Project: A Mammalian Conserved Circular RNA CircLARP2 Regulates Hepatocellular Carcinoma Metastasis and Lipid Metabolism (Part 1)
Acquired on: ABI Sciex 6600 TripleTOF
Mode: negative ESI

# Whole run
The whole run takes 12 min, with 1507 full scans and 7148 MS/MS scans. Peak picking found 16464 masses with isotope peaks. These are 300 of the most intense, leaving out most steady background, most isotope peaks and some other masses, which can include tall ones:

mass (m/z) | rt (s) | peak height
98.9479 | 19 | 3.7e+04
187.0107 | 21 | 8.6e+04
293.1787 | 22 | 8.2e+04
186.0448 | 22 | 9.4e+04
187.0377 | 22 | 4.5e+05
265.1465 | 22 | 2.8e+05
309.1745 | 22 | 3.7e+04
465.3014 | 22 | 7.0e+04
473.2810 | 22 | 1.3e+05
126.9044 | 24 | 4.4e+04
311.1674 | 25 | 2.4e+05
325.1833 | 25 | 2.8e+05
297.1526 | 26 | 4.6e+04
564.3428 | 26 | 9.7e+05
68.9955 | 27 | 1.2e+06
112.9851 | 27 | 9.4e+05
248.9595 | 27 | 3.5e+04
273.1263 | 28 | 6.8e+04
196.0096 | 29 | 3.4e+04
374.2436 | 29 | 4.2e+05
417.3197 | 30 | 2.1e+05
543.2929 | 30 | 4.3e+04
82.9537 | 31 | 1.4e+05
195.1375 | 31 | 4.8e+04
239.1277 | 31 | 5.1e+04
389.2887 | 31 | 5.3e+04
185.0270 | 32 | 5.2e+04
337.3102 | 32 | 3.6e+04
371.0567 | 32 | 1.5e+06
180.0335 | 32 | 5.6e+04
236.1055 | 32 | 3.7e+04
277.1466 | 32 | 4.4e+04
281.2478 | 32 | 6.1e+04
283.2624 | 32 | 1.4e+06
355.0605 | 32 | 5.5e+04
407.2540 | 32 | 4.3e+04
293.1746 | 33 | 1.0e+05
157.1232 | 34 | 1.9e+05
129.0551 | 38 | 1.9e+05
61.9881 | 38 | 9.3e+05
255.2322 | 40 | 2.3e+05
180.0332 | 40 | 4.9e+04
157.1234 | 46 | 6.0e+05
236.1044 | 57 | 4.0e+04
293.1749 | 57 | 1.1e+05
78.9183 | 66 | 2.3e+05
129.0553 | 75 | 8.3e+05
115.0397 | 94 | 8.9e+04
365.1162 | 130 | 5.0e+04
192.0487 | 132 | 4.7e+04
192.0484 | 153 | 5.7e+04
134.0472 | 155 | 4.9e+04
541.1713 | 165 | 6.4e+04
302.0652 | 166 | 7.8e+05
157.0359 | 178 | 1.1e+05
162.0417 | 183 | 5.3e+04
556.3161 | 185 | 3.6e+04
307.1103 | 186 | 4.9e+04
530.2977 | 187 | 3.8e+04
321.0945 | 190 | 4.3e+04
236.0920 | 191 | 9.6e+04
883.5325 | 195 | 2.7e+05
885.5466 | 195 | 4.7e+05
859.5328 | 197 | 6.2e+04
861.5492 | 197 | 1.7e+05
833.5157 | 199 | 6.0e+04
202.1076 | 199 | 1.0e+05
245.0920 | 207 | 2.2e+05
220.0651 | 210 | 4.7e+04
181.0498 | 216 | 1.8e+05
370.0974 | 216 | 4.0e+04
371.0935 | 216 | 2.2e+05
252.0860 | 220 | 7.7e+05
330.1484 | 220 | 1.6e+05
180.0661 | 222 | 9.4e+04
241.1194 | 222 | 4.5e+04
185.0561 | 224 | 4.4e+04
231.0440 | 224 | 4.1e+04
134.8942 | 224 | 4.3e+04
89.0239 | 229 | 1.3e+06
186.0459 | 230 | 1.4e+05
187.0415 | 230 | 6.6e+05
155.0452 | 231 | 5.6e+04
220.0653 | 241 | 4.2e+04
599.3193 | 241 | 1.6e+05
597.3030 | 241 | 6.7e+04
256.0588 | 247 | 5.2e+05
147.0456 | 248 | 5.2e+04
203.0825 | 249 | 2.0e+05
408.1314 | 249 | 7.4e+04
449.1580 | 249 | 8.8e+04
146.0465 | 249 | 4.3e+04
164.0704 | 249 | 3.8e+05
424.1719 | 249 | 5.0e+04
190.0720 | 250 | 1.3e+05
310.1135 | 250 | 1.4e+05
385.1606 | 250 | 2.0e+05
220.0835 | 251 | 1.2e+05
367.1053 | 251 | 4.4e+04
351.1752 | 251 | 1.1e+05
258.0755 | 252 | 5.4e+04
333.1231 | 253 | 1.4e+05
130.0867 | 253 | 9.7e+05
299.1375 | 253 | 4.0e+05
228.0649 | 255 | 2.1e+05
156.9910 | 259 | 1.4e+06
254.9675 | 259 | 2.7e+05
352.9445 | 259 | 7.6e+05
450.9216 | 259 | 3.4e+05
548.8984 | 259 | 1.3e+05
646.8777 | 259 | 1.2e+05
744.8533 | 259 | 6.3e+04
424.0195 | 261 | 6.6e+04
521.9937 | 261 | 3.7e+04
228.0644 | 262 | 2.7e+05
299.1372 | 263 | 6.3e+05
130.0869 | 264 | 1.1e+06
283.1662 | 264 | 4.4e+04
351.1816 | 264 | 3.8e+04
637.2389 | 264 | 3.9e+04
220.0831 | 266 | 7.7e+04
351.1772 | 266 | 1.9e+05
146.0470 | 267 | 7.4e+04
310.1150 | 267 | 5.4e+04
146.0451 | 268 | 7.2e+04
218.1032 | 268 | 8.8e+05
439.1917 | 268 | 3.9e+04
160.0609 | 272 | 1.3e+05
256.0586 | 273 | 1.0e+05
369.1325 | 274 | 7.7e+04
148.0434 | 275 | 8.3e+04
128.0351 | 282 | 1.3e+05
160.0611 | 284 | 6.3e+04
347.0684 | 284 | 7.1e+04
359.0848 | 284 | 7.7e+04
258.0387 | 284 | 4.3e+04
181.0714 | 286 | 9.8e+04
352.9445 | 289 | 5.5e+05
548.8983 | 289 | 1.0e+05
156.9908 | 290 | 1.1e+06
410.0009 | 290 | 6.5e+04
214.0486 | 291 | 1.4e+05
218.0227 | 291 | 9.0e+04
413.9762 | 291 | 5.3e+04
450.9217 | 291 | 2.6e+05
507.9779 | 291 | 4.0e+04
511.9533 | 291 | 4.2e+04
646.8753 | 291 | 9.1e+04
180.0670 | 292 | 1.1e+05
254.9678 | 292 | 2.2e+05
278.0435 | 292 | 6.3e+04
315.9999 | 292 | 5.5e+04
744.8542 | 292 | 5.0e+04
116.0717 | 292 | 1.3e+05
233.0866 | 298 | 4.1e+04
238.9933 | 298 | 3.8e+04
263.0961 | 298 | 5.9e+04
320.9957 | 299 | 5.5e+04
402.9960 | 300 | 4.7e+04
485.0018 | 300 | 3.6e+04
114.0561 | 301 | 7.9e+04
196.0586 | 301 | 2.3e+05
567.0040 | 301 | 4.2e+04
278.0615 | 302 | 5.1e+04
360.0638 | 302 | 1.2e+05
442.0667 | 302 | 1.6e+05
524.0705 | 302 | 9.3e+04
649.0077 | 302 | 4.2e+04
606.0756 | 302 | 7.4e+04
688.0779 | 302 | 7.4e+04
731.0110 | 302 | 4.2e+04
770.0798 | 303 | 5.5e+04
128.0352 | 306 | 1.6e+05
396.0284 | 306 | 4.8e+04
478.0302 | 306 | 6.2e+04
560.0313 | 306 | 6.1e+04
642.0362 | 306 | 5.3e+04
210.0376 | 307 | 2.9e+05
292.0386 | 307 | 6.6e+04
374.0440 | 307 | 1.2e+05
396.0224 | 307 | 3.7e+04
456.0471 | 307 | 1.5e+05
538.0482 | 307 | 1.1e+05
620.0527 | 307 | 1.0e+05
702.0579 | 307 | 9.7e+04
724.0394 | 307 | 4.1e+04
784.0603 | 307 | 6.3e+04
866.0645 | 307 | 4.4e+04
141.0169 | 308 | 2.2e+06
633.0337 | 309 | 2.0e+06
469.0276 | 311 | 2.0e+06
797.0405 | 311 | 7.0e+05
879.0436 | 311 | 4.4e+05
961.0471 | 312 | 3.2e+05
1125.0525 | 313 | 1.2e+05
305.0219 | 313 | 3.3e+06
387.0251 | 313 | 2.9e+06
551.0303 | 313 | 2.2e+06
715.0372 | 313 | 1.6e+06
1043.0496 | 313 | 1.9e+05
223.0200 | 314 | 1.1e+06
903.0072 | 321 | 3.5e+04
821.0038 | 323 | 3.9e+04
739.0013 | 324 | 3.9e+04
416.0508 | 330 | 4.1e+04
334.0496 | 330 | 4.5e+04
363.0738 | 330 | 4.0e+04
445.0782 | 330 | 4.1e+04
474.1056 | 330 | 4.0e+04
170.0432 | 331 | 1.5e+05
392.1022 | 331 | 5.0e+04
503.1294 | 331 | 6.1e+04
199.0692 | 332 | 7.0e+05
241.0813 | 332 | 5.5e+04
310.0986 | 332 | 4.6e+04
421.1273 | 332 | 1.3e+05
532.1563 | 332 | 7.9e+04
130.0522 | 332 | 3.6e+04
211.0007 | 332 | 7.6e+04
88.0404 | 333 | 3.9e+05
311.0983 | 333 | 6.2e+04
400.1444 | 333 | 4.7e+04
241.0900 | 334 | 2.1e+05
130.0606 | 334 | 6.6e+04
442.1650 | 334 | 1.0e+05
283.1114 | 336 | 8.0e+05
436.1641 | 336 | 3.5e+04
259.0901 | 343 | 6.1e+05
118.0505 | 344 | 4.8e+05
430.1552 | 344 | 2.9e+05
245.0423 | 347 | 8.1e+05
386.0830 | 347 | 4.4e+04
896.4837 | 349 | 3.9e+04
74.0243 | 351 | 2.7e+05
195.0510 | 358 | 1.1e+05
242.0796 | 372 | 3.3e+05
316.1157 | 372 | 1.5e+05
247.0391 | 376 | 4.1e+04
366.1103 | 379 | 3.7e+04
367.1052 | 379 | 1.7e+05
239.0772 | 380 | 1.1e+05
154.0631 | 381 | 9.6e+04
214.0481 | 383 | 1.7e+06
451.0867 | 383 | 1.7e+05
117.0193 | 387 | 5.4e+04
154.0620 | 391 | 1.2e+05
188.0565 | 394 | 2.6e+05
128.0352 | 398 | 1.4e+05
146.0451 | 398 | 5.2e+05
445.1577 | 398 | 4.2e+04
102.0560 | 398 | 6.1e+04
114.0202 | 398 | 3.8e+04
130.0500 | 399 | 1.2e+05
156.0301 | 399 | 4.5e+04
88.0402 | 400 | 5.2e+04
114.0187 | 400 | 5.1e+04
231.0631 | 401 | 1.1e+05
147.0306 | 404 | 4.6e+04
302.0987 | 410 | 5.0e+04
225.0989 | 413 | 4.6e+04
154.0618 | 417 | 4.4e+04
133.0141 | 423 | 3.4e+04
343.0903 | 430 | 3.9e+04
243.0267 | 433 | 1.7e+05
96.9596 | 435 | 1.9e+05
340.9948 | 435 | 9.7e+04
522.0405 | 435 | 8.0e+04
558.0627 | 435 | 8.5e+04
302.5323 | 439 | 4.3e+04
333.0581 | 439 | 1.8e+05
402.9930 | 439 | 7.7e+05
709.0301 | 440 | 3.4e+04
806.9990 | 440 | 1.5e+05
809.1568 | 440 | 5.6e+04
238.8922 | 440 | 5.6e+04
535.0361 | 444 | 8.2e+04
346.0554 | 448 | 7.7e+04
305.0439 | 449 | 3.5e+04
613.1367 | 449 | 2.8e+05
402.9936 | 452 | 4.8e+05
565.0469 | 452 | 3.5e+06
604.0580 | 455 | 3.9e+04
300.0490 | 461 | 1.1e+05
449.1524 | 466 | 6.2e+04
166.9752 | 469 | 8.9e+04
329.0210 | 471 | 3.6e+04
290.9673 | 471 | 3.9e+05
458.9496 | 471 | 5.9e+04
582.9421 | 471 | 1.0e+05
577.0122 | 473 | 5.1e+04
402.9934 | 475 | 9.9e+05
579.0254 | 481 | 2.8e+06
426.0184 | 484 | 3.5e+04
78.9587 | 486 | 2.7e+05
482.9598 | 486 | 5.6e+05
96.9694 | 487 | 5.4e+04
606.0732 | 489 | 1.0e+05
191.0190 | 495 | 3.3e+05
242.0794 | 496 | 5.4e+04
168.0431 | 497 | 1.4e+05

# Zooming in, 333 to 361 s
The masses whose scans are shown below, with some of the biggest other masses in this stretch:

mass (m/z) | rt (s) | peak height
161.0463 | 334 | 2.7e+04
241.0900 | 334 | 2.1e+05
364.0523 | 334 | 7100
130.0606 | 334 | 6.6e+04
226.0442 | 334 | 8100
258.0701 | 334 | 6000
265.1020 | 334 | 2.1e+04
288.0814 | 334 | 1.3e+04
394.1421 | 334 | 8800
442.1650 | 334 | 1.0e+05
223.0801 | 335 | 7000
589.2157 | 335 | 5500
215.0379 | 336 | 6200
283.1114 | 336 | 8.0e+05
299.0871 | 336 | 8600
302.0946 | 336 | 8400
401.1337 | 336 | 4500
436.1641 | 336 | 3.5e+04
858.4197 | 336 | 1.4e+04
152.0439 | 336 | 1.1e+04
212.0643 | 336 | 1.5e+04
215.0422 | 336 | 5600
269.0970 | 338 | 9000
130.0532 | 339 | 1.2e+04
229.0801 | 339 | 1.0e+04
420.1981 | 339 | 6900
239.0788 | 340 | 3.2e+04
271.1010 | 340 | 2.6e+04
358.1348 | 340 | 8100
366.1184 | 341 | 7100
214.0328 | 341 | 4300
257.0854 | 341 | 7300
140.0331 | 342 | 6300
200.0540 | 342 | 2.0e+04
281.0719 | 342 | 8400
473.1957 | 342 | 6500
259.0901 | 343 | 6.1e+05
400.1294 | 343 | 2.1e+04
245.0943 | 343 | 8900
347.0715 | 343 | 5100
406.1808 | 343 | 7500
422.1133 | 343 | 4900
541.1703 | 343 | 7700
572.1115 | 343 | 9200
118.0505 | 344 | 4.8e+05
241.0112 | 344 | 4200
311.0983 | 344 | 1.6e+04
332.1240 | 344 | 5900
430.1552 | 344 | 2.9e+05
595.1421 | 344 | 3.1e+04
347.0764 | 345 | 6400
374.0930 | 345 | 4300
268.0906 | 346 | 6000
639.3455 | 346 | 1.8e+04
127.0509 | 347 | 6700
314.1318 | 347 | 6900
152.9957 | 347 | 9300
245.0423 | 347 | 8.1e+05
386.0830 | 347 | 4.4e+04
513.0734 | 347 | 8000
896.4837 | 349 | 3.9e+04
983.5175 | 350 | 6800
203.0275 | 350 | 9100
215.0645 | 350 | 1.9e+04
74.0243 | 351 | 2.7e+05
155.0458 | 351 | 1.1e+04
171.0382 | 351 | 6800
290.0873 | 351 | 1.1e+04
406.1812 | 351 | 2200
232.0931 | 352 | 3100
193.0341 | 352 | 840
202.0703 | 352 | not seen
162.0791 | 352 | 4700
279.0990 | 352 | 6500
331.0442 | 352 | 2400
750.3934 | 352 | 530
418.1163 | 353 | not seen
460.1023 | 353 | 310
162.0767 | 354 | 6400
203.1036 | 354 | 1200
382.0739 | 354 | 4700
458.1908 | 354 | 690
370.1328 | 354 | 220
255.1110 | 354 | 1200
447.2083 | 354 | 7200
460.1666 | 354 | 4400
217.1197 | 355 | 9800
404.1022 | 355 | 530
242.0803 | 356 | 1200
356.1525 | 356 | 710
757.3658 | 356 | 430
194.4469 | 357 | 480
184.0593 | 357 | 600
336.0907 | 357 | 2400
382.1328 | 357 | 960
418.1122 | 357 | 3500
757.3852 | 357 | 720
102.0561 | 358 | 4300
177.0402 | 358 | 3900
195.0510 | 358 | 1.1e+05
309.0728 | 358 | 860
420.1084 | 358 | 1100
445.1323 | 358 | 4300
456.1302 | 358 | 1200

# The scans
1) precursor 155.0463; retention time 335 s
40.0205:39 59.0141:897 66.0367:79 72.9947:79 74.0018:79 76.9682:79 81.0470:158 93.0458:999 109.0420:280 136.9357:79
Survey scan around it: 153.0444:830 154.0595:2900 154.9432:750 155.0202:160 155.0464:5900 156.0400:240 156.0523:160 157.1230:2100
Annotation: The ion is C6H7N2O3-. (p = 1.00). Class: Azoles.
Assigned peaks:
- 59.0141: C2H3O2- (loss of C4H4N2O)
- 72.9947: C2HO3- (loss of C4H6N2)
- 81.0470: C4H5N2- (loss of C2H2O3)
- 93.0458: C5H5N2- (loss of CH2O3)
- 109.0420: C5H5N2O- (loss of CH2O2)

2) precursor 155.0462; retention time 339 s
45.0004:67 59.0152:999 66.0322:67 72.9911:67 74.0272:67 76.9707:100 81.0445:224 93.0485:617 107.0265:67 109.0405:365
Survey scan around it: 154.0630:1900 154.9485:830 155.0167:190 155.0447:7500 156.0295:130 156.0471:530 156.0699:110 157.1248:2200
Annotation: The ion is C6H7N2O3-. (p = 1.00). Class: Azoles.
Assigned peaks:
- 59.0152: C2H3O2- (loss of C4H4N2O)
- 81.0445: C4H5N2- (loss of C2H2O3)
- 107.0265: C5H3N2O- (loss of CH4O2)
- 109.0405: C5H5N2O- (loss of CH2O2)

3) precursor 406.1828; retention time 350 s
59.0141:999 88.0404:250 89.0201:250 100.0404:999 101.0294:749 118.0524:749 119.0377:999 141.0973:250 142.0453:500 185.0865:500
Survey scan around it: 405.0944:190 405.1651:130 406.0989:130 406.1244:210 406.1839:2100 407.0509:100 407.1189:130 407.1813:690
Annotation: Ion C16H28N3O9-, likely [M-H]- of C16H29N3O9; structure open. This scan alone may not settle the call. (p = 0.81).
Assigned peaks:
- 59.0141: C2H3O2-
- 88.0404: C3H6NO2-
- 100.0404: C4H6NO2-
- 118.0524: C4H8NO3-

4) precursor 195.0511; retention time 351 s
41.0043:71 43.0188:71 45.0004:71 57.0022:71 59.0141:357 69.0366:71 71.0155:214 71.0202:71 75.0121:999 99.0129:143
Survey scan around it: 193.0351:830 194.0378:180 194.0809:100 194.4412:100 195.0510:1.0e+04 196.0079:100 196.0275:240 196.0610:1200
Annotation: Formula C6H12O7, ion [M-H]-. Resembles Gluconic acid (O=C(O)C(O)C(O)C(O)C(O)CO) but not peak for peak; possibly an isomer. Stereochemistry is not determined. (Organic oxygen compounds > Organooxygen compounds).
Assigned peaks:
- 43.0188: C2H3O-
- 59.0141: C2H3O2-
- 71.0155: C3H3O2-

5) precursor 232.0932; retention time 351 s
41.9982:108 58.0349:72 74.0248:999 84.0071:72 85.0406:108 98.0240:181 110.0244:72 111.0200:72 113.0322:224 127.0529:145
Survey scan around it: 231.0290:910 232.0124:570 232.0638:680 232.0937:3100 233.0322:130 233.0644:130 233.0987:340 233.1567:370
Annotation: Small ions: 85.0406 C3H5N2O-, 74.0248 C2H4NO2-. Ranked ion formulas (unconfirmed): C8H14N3O5-, score 0.38.

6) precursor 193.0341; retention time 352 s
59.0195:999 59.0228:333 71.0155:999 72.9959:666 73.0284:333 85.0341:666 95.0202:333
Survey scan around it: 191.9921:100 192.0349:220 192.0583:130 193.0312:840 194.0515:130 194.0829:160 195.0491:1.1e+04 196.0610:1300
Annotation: Tentative composition C6H9O7-. Some main peaks are unassigned, so the spectrum may be mixed.

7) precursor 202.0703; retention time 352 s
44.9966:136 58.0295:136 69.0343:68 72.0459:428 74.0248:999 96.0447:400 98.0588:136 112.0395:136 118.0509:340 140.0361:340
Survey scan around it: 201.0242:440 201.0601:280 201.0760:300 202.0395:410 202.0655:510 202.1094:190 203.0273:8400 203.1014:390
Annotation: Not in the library, but it fragments like a known compound (CC(=O)NC(C(=O)O)C(C)O) offset by +42.0106 = +C2H2O. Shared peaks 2, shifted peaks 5. So [M-H]- of C8H13NO5. Treat the relationship as a lead only.
Assigned peaks:
- 72.0459: C3H6NO-
- 74.0248: C2H4NO2-
- 96.0447: C5H6NO-
- 112.0395: C5H6NO2- (loss of C3H6O3)
- 140.0361: C6H6NO3- (loss of C2H6O2)

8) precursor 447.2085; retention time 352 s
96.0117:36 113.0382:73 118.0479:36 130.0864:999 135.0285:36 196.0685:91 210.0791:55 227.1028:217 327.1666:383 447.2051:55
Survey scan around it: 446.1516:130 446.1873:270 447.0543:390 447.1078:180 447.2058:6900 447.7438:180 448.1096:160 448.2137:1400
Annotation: Ion C18H31N4O9-, likely [M-H]- of C18H32N4O9; structure open. (p = 0.95).
Assigned peaks:
- 113.0382: C9H5-
- 130.0864: C6H12NO2-
- 227.1028: C10H15N2O4-
- 447.2051: C18H31N4O9- precursor
Candidates for C18H32N4O9 [M-H]-, with the chance of each:
- CC(=O)NC1C(NC(=O)CC(N)C(=O)NC(CC(C)C)C(=O)O)OC(CO)C(O)C1O (in silico): 9%
- CCC(C)C(NC(=O)C(N)CC(=O)NC1OC(CO)C(O)C(O)C1NC(C)=O)C(=O)O (in silico): 4%
- other: 87%

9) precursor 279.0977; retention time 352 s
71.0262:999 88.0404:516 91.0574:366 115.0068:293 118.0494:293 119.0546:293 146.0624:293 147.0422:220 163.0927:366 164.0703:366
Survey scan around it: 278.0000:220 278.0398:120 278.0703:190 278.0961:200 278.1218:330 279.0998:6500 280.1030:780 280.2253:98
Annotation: [M-H]- of C13H16N2O5; probably H-phe-asp-oh, NC(Cc1ccccc1)C(=O)NC(CC(=O)O)C(=O)O or a near isomer. (p = 0.70). Class: Carboxylic acids and derivatives.
Assigned peaks:
- 71.0262: C2H3N2O-
- 88.0404: C3H6NO2-
- 118.0494: C4H8NO3-
- 146.0624: C9H8NO-
- 147.0422: C4H7N2O4-
- 164.0703: C9H10NO2-

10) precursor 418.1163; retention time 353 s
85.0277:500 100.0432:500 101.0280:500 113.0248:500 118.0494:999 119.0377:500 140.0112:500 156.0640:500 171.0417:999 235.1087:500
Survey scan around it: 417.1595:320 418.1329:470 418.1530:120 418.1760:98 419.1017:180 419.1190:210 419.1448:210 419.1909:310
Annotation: [M+Cl]- of C14H25NO11; a weak lead is Gal.beta.1-4GlcNAc, CC(=O)NC1C(O)OC(CO)C(OC2OC(CO)C(O)C(O)C2O)C1O or something close to it. This scan alone may not settle the call. (p = 0.55).
Assigned peaks:
- 85.0277: C4H5O2-
- 113.0248: C5H5O3-
- 118.0494: C4H8NO3-
- 140.0112: C3H7ClNO3-
- 171.0417: C5H12ClO4-
- 235.1087: C11H20ClO3-
Candidates for C14H25NO11 [M+Cl]-, with the chance of each:
- Gal.beta.1-4GlcNAc, CC(=O)NC1C(O)OC(CO)C(OC2OC(CO)C(O)C(O)C2O)C1O: 14%
- beta-Galp-(1->6)-GlcNAcp, CC(=O)NC1C(O)OC(COC2OC(CO)C(O)C(O)C2O)C(O)C1O: 10%
- beta-Galf-(1->4)-GlcpNAc, CC(=O)NC1C(O)OC(CO)C(OC2OC(C(O)CO)C(O)C2O)C1O: 4%
- Glycan Lacto-N-biose, CC(=O)NC1C(O)OC(CO)C(O)C1OC1OC(CO)C(O)C(O)C1O: 3%
- other: 69%

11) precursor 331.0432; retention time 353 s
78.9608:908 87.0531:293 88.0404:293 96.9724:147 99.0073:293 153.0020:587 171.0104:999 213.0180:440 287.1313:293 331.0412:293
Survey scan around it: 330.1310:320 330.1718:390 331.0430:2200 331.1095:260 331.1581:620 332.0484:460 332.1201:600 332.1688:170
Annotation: Tentative composition C9H16O11P-. This scan alone may not settle the call. Some main peaks are unassigned, so the spectrum may be mixed.

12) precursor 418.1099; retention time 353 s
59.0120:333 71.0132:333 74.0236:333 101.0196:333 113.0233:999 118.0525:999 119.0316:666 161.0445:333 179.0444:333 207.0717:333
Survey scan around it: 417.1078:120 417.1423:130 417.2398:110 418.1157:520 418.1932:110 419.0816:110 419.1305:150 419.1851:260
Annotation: [M+Cl]- of C14H25NO11; a weak lead is Gal.beta.1-4GlcNAc, CC(=O)NC1C(O)OC(CO)C(OC2OC(CO)C(O)C(O)C2O)C1O or something close to it. This scan alone may not settle the call. (p = 0.59).
Assigned peaks:
- 71.0132: C3H3O2-
- 74.0236: C2H4NO2-
- 113.0233: C5H5O3-
- 118.0525: C4H8NO3-
- 161.0445: C6H9O5-
Candidates for C14H25NO11 [M+Cl]-, with the chance of each:
- Gal.beta.1-4GlcNAc, CC(=O)NC1C(O)OC(CO)C(OC2OC(CO)C(O)C(O)C2O)C1O: 14%
- beta-Galp-(1->6)-GlcNAcp, CC(=O)NC1C(O)OC(COC2OC(CO)C(O)C(O)C2O)C(O)C1O: 10%
- beta-Galf-(1->4)-GlcpNAc, CC(=O)NC1C(O)OC(CO)C(OC2OC(C(O)CO)C(O)C2O)C1O: 4%
- Glycan Lacto-N-biose, CC(=O)NC1C(O)OC(CO)C(O)C1OC1OC(CO)C(O)C(O)C1O: 3%
- other: 69%

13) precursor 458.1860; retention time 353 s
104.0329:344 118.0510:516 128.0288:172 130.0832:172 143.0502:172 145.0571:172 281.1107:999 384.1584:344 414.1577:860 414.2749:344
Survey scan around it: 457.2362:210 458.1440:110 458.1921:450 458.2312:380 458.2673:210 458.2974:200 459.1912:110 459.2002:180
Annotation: Unassigned.

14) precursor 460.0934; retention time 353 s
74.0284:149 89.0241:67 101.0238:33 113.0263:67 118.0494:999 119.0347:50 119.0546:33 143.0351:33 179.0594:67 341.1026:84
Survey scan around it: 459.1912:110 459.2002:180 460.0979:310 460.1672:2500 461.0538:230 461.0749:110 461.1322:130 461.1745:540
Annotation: Small ions: 118.0494 C4H8NO3-, 89.0241 C3H5O3-. The spectrum may be mixed.

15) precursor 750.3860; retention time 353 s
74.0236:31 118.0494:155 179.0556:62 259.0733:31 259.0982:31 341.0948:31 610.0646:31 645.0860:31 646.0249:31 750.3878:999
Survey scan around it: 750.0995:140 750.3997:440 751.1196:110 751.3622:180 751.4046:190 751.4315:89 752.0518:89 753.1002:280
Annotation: Small ions: 118.0494 C4H8NO3-, 74.0236 C2H4NO2-.

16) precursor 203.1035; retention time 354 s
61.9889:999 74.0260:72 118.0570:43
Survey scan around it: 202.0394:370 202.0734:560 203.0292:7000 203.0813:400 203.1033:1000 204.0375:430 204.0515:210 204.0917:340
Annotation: The ion is C8H15N2O4-. (p = 0.97). Class: Carboxylic acids and derivatives.
Assigned peaks:
- 74.0260: C2H4NO2-

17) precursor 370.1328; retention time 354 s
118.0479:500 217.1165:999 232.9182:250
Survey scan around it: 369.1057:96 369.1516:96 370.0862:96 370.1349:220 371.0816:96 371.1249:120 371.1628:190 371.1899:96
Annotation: Tentative composition C13H24NO11-. This ion alone may not settle the call. The spectrum may be mixed.

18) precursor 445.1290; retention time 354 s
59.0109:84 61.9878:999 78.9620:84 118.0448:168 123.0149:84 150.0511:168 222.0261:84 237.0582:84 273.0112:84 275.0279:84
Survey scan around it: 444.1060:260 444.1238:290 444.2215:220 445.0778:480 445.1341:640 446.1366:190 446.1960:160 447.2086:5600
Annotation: Appears at about the same time as scan 12, and the two masses fit one molecule, C14H25NO11, as [M+Cl]- there and [M+NO3]- here. Without that clue: Not annotated.

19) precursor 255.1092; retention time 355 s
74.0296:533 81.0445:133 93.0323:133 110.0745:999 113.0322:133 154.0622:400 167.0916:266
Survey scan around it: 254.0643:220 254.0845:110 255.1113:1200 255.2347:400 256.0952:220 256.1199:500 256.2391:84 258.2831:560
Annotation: [M-H]- of C10H16N4O4; a weak lead is Thr-His, CC(O)C(N)C(=O)NC(Cc1cnc[nH]1)C(=O)O or something close to it. (p = 0.51). Class: Carboxylic acids and derivatives. This scan alone may not settle the call.
Assigned peaks:
- 81.0445: C4H5N2-
- 154.0622: C6H8N3O2-

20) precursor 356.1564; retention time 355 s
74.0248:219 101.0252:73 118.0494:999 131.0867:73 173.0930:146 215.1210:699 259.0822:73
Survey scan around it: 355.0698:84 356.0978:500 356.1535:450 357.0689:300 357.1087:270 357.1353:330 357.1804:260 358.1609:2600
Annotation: Small ions: 118.0494 C4H8NO3-, 74.0248 C2H4NO2-. The spectrum may be mixed.

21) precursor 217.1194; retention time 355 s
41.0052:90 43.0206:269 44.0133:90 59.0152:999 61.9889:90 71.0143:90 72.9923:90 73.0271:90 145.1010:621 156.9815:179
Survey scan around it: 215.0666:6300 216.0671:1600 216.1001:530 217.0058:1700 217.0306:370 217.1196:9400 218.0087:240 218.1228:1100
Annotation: Ion C9H17N2O4-, likely [M-H]- of C9H18N2O4; structure open. (p = 0.88).
Assigned peaks:
- 43.0206: C2H3O-
- 44.0133: CH2NO-
- 59.0152: C2H3O2-
- 71.0143: C3H3O2-
- 72.9923: C2HO3-

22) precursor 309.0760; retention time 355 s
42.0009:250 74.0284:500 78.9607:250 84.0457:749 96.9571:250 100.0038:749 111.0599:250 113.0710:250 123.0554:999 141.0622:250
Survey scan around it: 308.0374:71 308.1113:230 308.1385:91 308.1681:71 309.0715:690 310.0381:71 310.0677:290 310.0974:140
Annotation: Small ions: 100.0038 C3H2NO3-, 84.0457 C4H6NO-.

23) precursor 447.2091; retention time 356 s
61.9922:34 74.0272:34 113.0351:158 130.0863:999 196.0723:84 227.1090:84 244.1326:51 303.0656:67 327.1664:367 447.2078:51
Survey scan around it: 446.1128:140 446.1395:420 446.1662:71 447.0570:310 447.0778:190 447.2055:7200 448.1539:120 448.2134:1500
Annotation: Ion C18H31N4O9-, likely [M-H]- of C18H32N4O9; structure open. (p = 0.95).
Assigned peaks:
- 113.0351: C4H5N2O2-
- 130.0863: C6H12NO2-
- 196.0723: C8H10N3O3-
- 227.1090: C15H15O2-
- 447.2078: C18H31N4O9- precursor
Candidates for C18H32N4O9 [M-H]-, with the chance of each:
- CC(=O)NC1C(NC(=O)CC(N)C(=O)NC(CC(C)C)C(=O)O)OC(CO)C(O)C1O (in silico): 9%
- CCC(C)C(NC(=O)C(N)CC(=O)NC1OC(CO)C(O)C(O)C1NC(C)=O)C(=O)O (in silico): 4%
- other: 87%

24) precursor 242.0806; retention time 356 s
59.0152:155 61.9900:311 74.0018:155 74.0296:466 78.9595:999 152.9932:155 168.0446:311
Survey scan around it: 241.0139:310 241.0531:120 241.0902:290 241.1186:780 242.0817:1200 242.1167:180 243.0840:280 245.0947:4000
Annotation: Small ions: 59.0152 C2H3O2-.

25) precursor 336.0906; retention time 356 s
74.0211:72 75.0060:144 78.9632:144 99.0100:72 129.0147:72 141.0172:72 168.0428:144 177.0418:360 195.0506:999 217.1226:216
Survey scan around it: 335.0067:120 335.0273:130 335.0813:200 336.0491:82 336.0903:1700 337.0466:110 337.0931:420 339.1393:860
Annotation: Tentative composition C12H18NO10-. This ion alone may not settle the call. (p = 0.72).
Assigned peaks:
- 99.0100: C4H3O3-
- 177.0418: C6H9O6-
- 195.0506: C6H11O7-

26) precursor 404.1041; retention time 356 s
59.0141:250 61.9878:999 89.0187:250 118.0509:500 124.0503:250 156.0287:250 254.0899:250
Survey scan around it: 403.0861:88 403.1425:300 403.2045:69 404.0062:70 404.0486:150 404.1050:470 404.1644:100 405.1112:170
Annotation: Small ions: 118.0509 C4H8NO3-, 59.0141 C2H3O2-.

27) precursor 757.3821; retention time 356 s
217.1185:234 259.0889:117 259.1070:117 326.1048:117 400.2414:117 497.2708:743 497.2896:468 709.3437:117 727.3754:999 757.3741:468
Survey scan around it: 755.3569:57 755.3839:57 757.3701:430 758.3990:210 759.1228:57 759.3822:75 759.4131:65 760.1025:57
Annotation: Precursor loses CH2O to 727.3754.

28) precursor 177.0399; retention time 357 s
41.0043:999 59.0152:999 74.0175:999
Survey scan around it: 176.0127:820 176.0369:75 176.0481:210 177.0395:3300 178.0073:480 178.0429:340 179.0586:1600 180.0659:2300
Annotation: Tentative composition C6H9O6-. This scan alone may not settle the call. (p = 0.72).
Assigned peaks:
- 41.0043: C2HO-
- 59.0152: C2H3O2-

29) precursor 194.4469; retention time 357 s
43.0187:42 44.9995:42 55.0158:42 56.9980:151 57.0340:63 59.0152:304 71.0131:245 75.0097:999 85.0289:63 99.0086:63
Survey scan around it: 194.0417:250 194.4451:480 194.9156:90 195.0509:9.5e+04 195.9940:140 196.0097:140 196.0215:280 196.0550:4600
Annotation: Not annotated. The spectrum may be mixed.

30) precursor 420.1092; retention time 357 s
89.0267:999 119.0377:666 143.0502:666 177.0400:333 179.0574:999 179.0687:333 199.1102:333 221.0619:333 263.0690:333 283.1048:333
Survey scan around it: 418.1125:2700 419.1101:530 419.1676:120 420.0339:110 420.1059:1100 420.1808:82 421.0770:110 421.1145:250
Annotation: [M+Cl]- of C14H25NO11; a weak lead is Gal.beta.1-4GlcNAc, CC(=O)NC1C(O)OC(CO)C(OC2OC(CO)C(O)C(O)C2O)C1O or something close to it. The selected precursor is its M+2 isotope peak. (p = 0.60)

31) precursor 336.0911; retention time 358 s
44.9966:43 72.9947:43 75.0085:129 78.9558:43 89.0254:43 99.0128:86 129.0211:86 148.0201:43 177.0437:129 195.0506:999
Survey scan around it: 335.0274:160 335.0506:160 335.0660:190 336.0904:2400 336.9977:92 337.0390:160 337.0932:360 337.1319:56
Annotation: The ion is C12H18NO10-. (p = 0.92). Class: Carboxylic acids and derivatives. This ion alone may not settle the call.
Assigned peaks:
- 44.9966: CHO2-
- 72.9947: C2HO3-
- 75.0085: C2H3O3-
- 89.0254: C3H5O3-
- 195.0506: C6H11O7-

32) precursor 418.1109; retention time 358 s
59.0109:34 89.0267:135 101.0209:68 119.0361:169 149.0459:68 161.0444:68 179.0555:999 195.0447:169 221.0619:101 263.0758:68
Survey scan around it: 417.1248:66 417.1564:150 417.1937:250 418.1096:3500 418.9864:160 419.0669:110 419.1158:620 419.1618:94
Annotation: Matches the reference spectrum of Gal.beta.1-4GlcNAc. Formula C14H25NO11, ion [M+Cl]-, structure CC(=O)NC1C(O)OC(CO)C(OC2OC(CO)C(O)C(O)C2O)C1O. A positional isomer or stereoisomer could give the same spectrum. Class: Organooxygen compounds.
Assigned peaks:
- 119.0361: C4H7O4-
- 161.0444: C6H9O5-
- 179.0555: C6H11O6-

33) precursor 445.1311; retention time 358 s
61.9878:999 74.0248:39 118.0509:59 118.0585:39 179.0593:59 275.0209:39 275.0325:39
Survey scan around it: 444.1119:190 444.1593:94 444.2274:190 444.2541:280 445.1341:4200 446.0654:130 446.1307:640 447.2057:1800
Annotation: Appears at about the same time as scan 32, and together they fit one molecule, C14H25NO11, as [M+Cl]- there and [M+NO3]- here. Going by this scan only: Unassigned.

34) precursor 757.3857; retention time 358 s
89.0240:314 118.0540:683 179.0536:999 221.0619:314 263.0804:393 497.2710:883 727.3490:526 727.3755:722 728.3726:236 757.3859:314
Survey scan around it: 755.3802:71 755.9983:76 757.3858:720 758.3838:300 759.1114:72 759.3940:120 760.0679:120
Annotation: Precursor loses CH2O to 727.3755. Small ions: 89.0240 C3H5O3-. Ranked ion formulas (unconfirmed): C48H54FN2O3S-, score 0.16.

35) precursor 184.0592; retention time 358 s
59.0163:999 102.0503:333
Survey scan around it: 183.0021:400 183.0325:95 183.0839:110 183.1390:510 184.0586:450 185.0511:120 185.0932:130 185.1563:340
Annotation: Tentative composition C6H11NNaO4-. This ion alone may not settle the call. Some main peaks are unassigned, so the spectrum may be mixed. The spectrum may be mixed.

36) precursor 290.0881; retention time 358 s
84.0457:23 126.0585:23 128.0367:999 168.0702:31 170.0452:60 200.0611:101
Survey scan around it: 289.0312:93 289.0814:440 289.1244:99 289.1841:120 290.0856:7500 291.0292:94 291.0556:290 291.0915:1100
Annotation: Ion C11H16NO8-, likely [M-H]- of C11H17NO8; structure open. (p = 0.99). Class: Carboxylic acids and derivatives.
Assigned peaks:
- 128.0367: C5H6NO3-
- 170.0452: C7H8NO4-

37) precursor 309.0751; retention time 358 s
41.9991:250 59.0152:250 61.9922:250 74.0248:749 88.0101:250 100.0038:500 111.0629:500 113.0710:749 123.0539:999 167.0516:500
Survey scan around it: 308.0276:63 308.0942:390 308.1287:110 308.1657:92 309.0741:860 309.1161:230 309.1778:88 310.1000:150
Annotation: Small ions: 100.0038 C3H2NO3-, 74.0248 C2H4NO2-, 59.0152 C2H3O2-. Ranked ion formulas (unconfirmed): C13H14ClN4O3-, score 0.08.

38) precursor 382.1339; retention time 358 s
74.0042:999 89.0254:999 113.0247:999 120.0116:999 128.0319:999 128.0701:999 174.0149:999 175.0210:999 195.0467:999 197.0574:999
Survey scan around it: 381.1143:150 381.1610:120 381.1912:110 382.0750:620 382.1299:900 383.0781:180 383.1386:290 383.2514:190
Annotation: Appears at about the same time as scan 32, and together they fit one molecule, C14H25NO11, as [M+Cl]- there and [M-H]- here. [M-H]- of C14H25NO11; a weak lead is Gal.beta.1-4GlcNAc, CC(=O)NC1C(O)OC(CO)C(OC2OC(CO)C(O)C(O)C2O)C1O or something close to it. This scan alone may not settle the call. (p = 0.51).
Assigned peaks:
- 89.0254: C3H5O3-
- 113.0247: C5H5O3-
- 128.0701: C6H10NO2-
- 195.0467: C13H7O2-
Candidates for C14H25NO11 [M-H]-, with the chance of each:
- Gal.beta.1-4GlcNAc, CC(=O)NC1C(O)OC(CO)C(OC2OC(CO)C(O)C(O)C2O)C1O: 33%
- Glycan Lacto-N-biose, CC(=O)NC1C(O)OC(CO)C(O)C1OC1OC(CO)C(O)C(O)C1O: 6%
- other: 61%

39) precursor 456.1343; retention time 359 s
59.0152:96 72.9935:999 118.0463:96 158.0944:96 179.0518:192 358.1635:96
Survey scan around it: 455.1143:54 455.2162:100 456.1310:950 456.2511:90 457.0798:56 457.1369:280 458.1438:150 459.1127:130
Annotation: Small ions: 72.9935 C2HO3-, 59.0152 C2H3O2-. Ranked ion formulas (unconfirmed): C20H26NO9S-, score 0.31.

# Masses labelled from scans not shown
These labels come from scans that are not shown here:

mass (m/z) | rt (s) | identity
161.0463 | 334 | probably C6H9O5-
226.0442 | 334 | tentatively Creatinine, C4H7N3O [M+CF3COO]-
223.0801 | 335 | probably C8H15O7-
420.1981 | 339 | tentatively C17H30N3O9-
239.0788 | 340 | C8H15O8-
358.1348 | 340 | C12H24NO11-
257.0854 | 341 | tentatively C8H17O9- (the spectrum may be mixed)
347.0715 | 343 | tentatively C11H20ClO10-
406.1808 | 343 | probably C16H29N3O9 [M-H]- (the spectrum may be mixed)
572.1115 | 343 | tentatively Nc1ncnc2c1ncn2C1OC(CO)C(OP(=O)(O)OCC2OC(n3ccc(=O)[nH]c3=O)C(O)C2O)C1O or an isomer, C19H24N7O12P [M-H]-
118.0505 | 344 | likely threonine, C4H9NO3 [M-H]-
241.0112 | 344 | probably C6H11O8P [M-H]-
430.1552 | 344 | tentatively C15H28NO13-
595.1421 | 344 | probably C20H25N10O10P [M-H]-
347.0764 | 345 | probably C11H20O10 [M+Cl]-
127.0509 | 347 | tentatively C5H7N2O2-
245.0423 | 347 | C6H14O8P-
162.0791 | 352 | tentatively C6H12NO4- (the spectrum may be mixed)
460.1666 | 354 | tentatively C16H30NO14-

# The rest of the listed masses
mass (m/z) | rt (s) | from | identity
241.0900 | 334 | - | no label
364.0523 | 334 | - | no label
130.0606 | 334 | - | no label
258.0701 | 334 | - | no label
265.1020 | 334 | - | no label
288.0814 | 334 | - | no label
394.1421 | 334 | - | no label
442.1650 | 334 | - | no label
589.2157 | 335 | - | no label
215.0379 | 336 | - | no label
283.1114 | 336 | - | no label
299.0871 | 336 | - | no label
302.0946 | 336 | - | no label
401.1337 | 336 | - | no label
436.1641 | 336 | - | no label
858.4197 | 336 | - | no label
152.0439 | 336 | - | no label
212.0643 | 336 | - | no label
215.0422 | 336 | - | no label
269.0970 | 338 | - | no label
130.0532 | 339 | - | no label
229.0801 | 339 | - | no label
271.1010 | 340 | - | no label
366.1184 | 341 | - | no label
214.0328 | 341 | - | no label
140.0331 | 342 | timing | probably [M+Na-2H]- of the molecule that gives 118.0505 (likely threonine)
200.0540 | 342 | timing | probably [M-H+CH3COONa]- of the molecule that gives 118.0505 (likely threonine)
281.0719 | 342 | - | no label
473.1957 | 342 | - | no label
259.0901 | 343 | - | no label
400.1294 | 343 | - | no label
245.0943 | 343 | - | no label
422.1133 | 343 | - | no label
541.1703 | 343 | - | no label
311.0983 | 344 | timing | probably [M-H]- of the molecule that gives 347.0764 (C11H20O10)
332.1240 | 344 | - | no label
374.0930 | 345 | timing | probably [M+NO3]- of the molecule that gives 347.0764 (C11H20O10)
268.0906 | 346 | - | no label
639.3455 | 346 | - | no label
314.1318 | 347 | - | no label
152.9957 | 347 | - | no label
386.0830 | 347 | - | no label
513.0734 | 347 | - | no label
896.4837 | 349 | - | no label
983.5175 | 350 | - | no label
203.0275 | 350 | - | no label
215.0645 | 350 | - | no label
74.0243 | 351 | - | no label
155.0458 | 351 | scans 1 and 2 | C6H7N2O3-
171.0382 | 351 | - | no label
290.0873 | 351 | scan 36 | probably C11H17NO8 [M-H]-
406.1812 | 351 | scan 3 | probably C16H29N3O9 [M-H]-
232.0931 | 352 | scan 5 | no label
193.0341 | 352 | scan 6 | tentatively C6H9O7- (the spectrum may be mixed)
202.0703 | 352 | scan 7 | probably C8H13NO5 [M-H]- (not in the survey scan, so doubtful)
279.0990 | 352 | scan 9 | likely H-phe-asp-oh or an isomer, C13H16N2O5 [M-H]-
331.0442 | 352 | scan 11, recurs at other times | tentatively C9H16O11P- (the spectrum may be mixed) (perhaps background, or a peak's tail)
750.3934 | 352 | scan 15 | no label
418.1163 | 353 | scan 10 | tentatively Gal.beta.1-4GlcNAc or an isomer, C14H25NO11 [M+Cl]- (not in the survey scan, so doubtful)
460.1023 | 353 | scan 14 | no label
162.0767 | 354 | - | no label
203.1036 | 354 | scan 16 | C8H15N2O4-
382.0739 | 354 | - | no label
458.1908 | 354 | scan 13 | no label
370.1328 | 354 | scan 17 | tentatively C13H24NO11- (the spectrum may be mixed)
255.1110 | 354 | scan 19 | tentatively Thr-His or an isomer, C10H16N4O4 [M-H]-
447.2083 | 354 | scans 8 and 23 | probably C18H32N4O9 [M-H]-
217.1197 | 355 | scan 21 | probably C9H18N2O4 [M-H]-
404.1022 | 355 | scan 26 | no label
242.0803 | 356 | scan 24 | no label
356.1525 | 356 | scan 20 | no label
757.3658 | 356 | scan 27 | no label
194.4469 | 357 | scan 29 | no label
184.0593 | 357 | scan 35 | tentatively C6H11NNaO4- (the spectrum may be mixed)
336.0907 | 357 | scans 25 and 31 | tentatively C12H18NO10-
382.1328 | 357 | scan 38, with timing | probably [M-H]- of the molecule that gives 418.1122 (putatively Gal.beta.1-4GlcNAc or an isomer)
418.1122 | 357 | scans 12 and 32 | putatively Gal.beta.1-4GlcNAc or an isomer, C14H25NO11 [M+Cl]-
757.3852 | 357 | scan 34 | no label
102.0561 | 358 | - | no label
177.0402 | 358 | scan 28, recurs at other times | tentatively C6H9O6- (perhaps background, or a peak's tail)
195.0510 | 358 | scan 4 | tentatively Gluconic acid or an isomer, C6H12O7 [M-H]-
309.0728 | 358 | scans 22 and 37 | no label
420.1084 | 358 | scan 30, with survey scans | probably an isotope peak of 418.1122
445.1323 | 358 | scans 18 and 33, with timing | probably [M+NO3]- of the molecule that gives 418.1122 (putatively Gal.beta.1-4GlcNAc or an isomer)
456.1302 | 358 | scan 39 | no label

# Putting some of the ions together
- At 344 s, 3 masses probably come from one molecule, likely threonine (C4H9NO3): 118.0505 [M-H]-, 140.0331 [M+Na-2H]- and 200.0540 [M-H+CH3COONa]-.
- At 345 s, 3 masses probably come from one molecule, C11H20O10: 347.0764 [M+Cl]-, 311.0983 [M-H]- and 374.0930 [M+NO3]-.
- At 357 s, 3 masses probably come from one molecule, putatively Gal.beta.1-4GlcNAc or an isomer (C14H25NO11): 418.1122 [M+Cl]-, 382.1328 [M-H]- and 445.1323 [M+NO3]-.